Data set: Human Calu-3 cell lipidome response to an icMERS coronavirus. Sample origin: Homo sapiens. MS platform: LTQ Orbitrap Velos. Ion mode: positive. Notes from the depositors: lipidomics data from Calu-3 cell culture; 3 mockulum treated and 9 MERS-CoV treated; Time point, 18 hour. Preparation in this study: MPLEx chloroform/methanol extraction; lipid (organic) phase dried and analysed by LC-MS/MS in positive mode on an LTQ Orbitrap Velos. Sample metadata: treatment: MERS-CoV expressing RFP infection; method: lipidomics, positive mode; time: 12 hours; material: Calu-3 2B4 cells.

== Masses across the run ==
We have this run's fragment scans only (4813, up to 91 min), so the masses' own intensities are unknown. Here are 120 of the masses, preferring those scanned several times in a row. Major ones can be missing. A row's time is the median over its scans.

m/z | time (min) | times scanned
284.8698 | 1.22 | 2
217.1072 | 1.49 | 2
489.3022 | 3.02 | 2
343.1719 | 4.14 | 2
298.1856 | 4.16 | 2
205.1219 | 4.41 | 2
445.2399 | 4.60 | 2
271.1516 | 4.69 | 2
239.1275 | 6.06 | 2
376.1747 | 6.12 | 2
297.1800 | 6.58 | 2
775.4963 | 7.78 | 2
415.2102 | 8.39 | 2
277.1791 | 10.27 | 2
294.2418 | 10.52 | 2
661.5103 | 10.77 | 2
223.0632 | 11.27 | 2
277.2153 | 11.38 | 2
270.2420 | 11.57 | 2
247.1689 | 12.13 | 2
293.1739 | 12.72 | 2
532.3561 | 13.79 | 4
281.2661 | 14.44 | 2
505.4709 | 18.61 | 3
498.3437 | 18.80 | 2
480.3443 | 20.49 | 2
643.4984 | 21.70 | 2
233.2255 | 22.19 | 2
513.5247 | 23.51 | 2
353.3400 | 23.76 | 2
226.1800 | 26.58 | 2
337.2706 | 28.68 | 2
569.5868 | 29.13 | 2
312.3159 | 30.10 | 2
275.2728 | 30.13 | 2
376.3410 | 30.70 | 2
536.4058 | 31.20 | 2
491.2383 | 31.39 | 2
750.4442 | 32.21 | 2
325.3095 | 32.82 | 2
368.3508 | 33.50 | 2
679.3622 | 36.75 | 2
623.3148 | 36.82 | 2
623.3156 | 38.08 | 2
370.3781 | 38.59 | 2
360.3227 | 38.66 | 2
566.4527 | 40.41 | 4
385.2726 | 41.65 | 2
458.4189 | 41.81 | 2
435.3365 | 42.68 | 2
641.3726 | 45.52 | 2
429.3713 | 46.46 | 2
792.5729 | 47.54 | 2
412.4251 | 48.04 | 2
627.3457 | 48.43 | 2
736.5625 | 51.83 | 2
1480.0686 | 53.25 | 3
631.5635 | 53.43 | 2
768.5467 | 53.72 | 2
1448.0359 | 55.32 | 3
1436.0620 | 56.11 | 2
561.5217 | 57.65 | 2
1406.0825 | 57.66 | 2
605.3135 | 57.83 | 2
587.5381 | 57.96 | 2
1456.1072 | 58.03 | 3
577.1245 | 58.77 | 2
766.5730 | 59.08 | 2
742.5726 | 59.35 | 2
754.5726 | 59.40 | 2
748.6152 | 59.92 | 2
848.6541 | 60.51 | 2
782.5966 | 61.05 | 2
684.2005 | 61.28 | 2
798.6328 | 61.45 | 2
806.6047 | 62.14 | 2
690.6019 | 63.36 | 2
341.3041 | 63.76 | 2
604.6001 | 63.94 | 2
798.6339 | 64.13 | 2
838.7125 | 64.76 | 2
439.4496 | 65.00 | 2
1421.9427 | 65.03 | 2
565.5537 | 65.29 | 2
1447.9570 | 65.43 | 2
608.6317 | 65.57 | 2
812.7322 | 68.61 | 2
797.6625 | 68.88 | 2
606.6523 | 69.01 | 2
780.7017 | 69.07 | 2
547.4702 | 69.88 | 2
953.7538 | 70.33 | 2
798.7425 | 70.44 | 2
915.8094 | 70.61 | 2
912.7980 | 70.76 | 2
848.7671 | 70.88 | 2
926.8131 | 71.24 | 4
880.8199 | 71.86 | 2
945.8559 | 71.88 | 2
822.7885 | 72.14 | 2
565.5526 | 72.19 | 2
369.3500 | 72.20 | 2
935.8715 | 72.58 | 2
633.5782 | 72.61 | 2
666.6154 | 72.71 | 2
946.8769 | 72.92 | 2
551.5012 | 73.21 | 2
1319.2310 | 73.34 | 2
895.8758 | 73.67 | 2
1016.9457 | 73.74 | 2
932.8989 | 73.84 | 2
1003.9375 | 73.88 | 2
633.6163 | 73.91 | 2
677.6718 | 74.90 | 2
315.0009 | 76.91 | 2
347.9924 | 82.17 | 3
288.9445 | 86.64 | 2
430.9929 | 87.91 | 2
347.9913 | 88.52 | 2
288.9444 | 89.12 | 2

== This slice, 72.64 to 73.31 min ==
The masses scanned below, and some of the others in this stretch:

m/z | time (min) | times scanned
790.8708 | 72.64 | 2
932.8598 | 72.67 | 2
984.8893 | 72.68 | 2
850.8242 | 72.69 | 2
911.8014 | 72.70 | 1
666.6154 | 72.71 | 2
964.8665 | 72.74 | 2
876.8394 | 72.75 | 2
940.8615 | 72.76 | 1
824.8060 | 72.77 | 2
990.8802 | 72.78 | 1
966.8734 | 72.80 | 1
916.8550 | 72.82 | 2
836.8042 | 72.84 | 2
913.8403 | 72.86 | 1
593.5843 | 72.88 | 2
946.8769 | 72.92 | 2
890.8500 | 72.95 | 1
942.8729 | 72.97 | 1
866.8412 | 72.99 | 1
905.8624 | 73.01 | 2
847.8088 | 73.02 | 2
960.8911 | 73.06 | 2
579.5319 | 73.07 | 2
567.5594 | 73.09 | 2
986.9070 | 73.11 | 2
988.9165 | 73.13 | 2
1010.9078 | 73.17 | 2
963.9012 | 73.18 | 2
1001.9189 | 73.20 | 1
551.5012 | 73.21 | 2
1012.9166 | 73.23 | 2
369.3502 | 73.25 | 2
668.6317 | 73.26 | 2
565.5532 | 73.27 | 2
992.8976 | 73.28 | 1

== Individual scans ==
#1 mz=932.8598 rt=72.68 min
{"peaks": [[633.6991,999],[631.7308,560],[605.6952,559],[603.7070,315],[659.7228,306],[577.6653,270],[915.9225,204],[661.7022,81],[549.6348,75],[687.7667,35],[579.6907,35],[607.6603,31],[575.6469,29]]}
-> Tentative composition C59H114NO6+. This scan alone may not settle the call.

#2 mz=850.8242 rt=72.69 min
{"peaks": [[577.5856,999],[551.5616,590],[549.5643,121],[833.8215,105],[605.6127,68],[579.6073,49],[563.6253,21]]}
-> Tentative composition C54H108NO5+. This scan alone may not settle the call. Much of the strong signal is not assigned to this ion.

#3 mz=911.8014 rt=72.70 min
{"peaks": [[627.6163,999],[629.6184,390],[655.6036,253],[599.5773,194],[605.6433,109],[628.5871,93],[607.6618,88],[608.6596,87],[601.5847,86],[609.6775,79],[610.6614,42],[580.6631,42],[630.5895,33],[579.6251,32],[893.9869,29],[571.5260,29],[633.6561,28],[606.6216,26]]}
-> Tentative composition C57H108NaO6+. This scan alone may not settle the call.

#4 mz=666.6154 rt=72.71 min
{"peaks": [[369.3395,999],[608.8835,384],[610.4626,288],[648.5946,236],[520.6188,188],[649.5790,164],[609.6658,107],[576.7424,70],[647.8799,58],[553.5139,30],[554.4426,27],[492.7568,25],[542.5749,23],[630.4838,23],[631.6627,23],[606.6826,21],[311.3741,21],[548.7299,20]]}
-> Tentative composition C45H80NO2+. This scan alone may not settle the call.

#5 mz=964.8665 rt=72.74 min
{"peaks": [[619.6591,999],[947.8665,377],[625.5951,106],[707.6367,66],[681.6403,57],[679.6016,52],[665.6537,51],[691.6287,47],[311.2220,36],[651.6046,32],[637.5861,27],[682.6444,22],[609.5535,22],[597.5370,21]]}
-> Tentative composition C63H114NO5+. This scan alone may not settle the call.

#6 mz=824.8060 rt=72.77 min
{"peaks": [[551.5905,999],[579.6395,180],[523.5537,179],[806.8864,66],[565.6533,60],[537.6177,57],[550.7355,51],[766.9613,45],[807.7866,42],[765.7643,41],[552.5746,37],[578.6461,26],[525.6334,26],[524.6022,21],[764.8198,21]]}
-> Tentative composition C52H106NO5+. This scan alone may not settle the call. Much of the strong signal is not assigned to this ion.

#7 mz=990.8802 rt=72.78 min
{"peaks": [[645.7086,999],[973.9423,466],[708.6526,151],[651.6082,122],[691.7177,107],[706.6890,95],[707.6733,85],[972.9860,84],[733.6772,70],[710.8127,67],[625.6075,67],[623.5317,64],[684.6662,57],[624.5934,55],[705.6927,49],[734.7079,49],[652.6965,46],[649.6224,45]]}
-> Tentative composition C65H116NO5+. This scan alone may not settle the call.

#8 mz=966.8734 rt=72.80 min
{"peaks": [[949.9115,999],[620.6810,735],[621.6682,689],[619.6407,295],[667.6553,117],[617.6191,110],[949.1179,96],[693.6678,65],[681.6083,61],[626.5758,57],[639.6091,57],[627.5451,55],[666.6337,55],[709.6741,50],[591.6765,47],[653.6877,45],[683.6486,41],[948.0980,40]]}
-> Tentative composition C63H114NO5+. The selected precursor is its M+2 isotope peak.

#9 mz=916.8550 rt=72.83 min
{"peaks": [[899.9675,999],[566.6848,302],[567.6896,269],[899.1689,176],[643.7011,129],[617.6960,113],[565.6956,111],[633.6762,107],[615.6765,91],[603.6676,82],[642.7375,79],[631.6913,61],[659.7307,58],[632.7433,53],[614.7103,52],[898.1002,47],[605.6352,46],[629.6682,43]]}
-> Tentative composition C59H112NO5+. The selected precursor is its M+2 isotope peak.

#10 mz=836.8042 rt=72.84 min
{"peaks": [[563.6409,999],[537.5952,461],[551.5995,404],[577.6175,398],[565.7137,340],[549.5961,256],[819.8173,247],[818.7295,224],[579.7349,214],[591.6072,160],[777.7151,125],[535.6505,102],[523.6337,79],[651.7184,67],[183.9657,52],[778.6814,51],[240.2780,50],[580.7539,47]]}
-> Tentative composition C53H106NO5+.

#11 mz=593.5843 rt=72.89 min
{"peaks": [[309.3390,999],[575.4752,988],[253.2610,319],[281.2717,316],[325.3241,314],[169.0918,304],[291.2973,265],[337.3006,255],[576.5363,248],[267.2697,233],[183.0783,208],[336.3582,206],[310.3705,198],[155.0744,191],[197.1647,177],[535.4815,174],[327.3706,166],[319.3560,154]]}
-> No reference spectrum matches. No formula scored well.

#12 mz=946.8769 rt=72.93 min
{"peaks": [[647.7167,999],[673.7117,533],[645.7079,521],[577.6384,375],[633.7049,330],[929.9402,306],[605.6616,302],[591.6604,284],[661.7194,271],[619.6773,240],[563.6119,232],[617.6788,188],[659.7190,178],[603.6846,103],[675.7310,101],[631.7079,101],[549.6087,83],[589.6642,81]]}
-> Tentative composition C60H116NO6+.

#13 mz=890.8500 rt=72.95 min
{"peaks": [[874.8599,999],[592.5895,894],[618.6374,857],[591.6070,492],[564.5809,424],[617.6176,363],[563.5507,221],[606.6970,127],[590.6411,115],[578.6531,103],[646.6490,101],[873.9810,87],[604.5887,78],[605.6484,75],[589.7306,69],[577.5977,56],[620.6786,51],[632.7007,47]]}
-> Tentative composition C57H112NO5+.

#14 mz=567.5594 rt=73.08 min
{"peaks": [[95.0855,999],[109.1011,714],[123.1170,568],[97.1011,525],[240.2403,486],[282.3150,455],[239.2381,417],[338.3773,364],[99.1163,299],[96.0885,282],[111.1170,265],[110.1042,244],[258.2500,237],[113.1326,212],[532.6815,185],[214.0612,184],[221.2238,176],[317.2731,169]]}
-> Tentative composition C39H71N2+. This scan alone may not settle the call. Confidence 0.73.
Peaks:
- 338.3773: C23H48N+
- 282.3150: C19H40N+
- 123.1170: C9H15+
- 113.1326: C8H17+
- 111.1170: C8H15+
- 109.1011: C8H13+
- 99.1163: C7H15+
- 97.1011: C7H13+
- 95.0855: C7H11+

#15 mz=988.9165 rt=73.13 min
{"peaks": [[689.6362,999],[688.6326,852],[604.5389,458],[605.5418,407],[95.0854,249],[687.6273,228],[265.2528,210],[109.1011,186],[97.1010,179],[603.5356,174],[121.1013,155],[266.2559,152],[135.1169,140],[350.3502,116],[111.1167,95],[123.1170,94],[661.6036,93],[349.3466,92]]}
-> Tentative composition C63H120NO6+. The selected precursor is its M+2 isotope peak.

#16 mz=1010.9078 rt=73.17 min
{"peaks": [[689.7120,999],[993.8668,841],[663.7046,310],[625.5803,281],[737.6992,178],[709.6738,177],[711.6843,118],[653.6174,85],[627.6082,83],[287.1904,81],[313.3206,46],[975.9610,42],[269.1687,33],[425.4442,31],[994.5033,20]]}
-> Tentative composition C65H120NO6+.

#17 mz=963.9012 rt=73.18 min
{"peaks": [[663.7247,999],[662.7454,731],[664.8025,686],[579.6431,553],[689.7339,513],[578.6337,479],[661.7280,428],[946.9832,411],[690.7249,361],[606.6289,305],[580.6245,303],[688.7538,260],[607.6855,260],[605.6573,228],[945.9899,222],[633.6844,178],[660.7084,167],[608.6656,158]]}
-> Tentative composition C60H119N2O6+. This ion alone may not settle the call.

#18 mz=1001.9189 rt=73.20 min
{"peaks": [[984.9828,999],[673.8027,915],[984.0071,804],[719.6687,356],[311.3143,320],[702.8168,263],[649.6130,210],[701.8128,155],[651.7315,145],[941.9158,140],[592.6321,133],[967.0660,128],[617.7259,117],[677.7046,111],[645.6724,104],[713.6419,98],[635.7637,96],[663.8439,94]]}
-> Tentative composition C63H121N2O6+. This ion alone may not settle the call.

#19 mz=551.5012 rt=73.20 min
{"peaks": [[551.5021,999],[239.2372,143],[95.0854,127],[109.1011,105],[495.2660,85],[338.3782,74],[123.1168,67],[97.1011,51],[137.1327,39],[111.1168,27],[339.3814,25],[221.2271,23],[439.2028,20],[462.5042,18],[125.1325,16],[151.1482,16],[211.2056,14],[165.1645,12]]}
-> Composition C35H67O4+; not identified further. Confidence 1.00. Class: Glycerolipids.
Peaks:
- 551.5021: C35H67O4+ precursor
- 239.2372: C16H31O+
- 221.2271: C16H29+
- 211.2056: C14H27O+
- 165.1645: C12H21+
- 151.1482: C11H19+
- 137.1327: C10H17+
- 125.1325: C9H17+
- 123.1168: C9H15+
- 111.1168: C8H15+
- 109.1011: C8H13+
- 97.1011: C7H13+
- 95.0854: C7H11+

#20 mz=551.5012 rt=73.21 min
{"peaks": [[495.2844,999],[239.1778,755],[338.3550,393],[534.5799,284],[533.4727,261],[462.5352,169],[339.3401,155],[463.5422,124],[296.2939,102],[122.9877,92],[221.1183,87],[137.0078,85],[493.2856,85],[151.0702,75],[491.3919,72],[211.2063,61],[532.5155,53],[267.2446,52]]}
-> Composition C35H67O4+; not identified further. This scan alone may not settle the call.

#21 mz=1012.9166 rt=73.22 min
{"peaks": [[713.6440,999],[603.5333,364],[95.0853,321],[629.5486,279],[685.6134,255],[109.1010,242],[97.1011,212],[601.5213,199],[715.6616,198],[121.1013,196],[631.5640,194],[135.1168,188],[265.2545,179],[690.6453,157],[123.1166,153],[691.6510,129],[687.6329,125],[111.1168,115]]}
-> C65H122NO6+; most likely C65H118O6 as [M+NH4]+. No structure assigned. Confidence 0.96. Class: Glycerolipids.
Peaks:
- 715.6616: C47H87O4+
- 713.6440: C47H85O4+
- 685.6134: C45H81O4+
- 631.5640: C41H75O4+
- 629.5486: C41H73O4+
- 603.5333: C39H71O4+
- 601.5213: C39H69O4+
- 135.1168: C10H15+
- 123.1166: C9H15+
- 121.1013: C9H13+
- 111.1168: C8H15+
- 109.1010: C8H13+
- 97.1011: C7H13+
- 95.0853: C7H11+

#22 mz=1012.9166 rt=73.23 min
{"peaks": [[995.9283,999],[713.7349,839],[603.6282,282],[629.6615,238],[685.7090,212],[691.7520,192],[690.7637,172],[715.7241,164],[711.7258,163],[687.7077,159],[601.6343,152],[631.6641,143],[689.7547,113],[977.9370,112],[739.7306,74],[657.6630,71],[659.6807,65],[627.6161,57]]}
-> Tentative composition C65H120NO6+. The selected precursor is its M+2 isotope peak.

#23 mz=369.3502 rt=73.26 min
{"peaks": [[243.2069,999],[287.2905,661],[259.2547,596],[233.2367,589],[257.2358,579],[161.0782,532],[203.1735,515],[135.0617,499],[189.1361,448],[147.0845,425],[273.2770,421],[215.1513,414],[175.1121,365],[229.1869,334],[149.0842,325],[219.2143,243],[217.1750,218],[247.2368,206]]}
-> Composition C27H45+; not identified further. This scan alone may not settle the call. Much of the strong signal is not assigned to this ion.

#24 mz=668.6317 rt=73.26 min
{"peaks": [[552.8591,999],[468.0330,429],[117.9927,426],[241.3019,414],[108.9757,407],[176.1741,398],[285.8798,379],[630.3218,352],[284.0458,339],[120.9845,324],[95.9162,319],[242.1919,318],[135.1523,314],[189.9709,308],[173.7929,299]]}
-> Composition C45H82NO2+; not identified further. This scan alone may not settle the call.

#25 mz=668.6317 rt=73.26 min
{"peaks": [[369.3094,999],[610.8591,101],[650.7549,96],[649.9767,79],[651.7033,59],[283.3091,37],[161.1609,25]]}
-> Composition C45H82NO2+; not identified further. This scan alone may not settle the call.

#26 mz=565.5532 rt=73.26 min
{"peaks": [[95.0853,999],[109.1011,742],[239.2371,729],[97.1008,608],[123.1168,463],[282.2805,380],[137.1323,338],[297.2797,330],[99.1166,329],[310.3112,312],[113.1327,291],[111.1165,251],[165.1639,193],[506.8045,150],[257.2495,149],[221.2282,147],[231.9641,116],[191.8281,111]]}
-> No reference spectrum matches. Ranked ion formulas (unconfirmed): C37H73O3+ 0.59. If right, neutral C37H72O3, [M+H]+. Under C37H73O3+: assigned product ions: 297.2797 C19H37O2+, 239.2371 C16H31O+, 165.1639 C12H21+, 137.1323 C10H17+, 123.1168 C9H15+, 113.1327 C8H17+, 111.1165 C8H15+, 109.1011 C8H13+, 99.1166 C7H15+, 97.1008 C7H13+, 95.0853 C7H11+.

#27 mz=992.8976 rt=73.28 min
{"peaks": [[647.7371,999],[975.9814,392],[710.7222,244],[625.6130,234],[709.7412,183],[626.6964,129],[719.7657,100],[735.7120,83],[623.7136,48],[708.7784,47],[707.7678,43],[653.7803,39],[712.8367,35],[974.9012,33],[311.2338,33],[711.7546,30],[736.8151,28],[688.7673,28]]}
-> Tentative composition C65H118NO5+. This scan alone may not settle the call.

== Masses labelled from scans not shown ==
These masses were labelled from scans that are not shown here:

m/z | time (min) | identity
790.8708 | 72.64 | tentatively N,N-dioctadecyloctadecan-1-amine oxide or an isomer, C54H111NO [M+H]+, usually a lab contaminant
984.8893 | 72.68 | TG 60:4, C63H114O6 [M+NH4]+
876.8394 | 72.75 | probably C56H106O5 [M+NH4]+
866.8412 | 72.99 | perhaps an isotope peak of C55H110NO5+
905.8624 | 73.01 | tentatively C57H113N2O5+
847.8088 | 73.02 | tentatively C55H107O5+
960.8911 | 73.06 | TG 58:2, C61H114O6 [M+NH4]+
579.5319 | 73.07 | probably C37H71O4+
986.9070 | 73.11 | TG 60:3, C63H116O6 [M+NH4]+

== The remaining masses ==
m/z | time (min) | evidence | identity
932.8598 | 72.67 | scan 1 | tentatively C59H114NO6+
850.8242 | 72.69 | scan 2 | tentatively C54H108NO5+ (the spectrum may be mixed)
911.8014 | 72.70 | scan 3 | tentatively C57H108NaO6+
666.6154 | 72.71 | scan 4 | tentatively C45H80NO2+
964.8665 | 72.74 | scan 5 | tentatively C63H114NO5+
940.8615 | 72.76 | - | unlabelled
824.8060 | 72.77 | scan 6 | tentatively C52H106NO5+ (the spectrum may be mixed)
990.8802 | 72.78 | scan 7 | tentatively C65H116NO5+
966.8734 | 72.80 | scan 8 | perhaps an isotope peak of C63H114NO5+
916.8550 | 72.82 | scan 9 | perhaps an isotope peak of C59H112NO5+
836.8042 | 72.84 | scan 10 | tentatively C53H106NO5+
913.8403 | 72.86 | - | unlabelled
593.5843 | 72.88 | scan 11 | unlabelled
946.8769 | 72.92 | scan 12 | tentatively C60H116NO6+
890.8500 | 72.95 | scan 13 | tentatively C57H112NO5+
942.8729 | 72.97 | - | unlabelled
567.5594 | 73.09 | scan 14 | tentatively C39H71N2+
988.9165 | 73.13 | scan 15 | perhaps an isotope peak of C63H120NO6+
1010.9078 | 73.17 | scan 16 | tentatively C65H120NO6+
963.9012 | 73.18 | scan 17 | tentatively C60H119N2O6+
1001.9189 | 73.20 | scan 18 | tentatively C63H121N2O6+
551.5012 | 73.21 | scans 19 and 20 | C35H67O4+
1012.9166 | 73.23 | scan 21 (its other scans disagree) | probably C65H118O6 [M+NH4]+
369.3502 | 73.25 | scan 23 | probably C27H45+ (the spectrum may be mixed)
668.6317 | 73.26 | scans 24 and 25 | probably C45H82NO2+
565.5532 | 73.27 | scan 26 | unlabelled
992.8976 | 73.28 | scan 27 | tentatively C65H118NO5+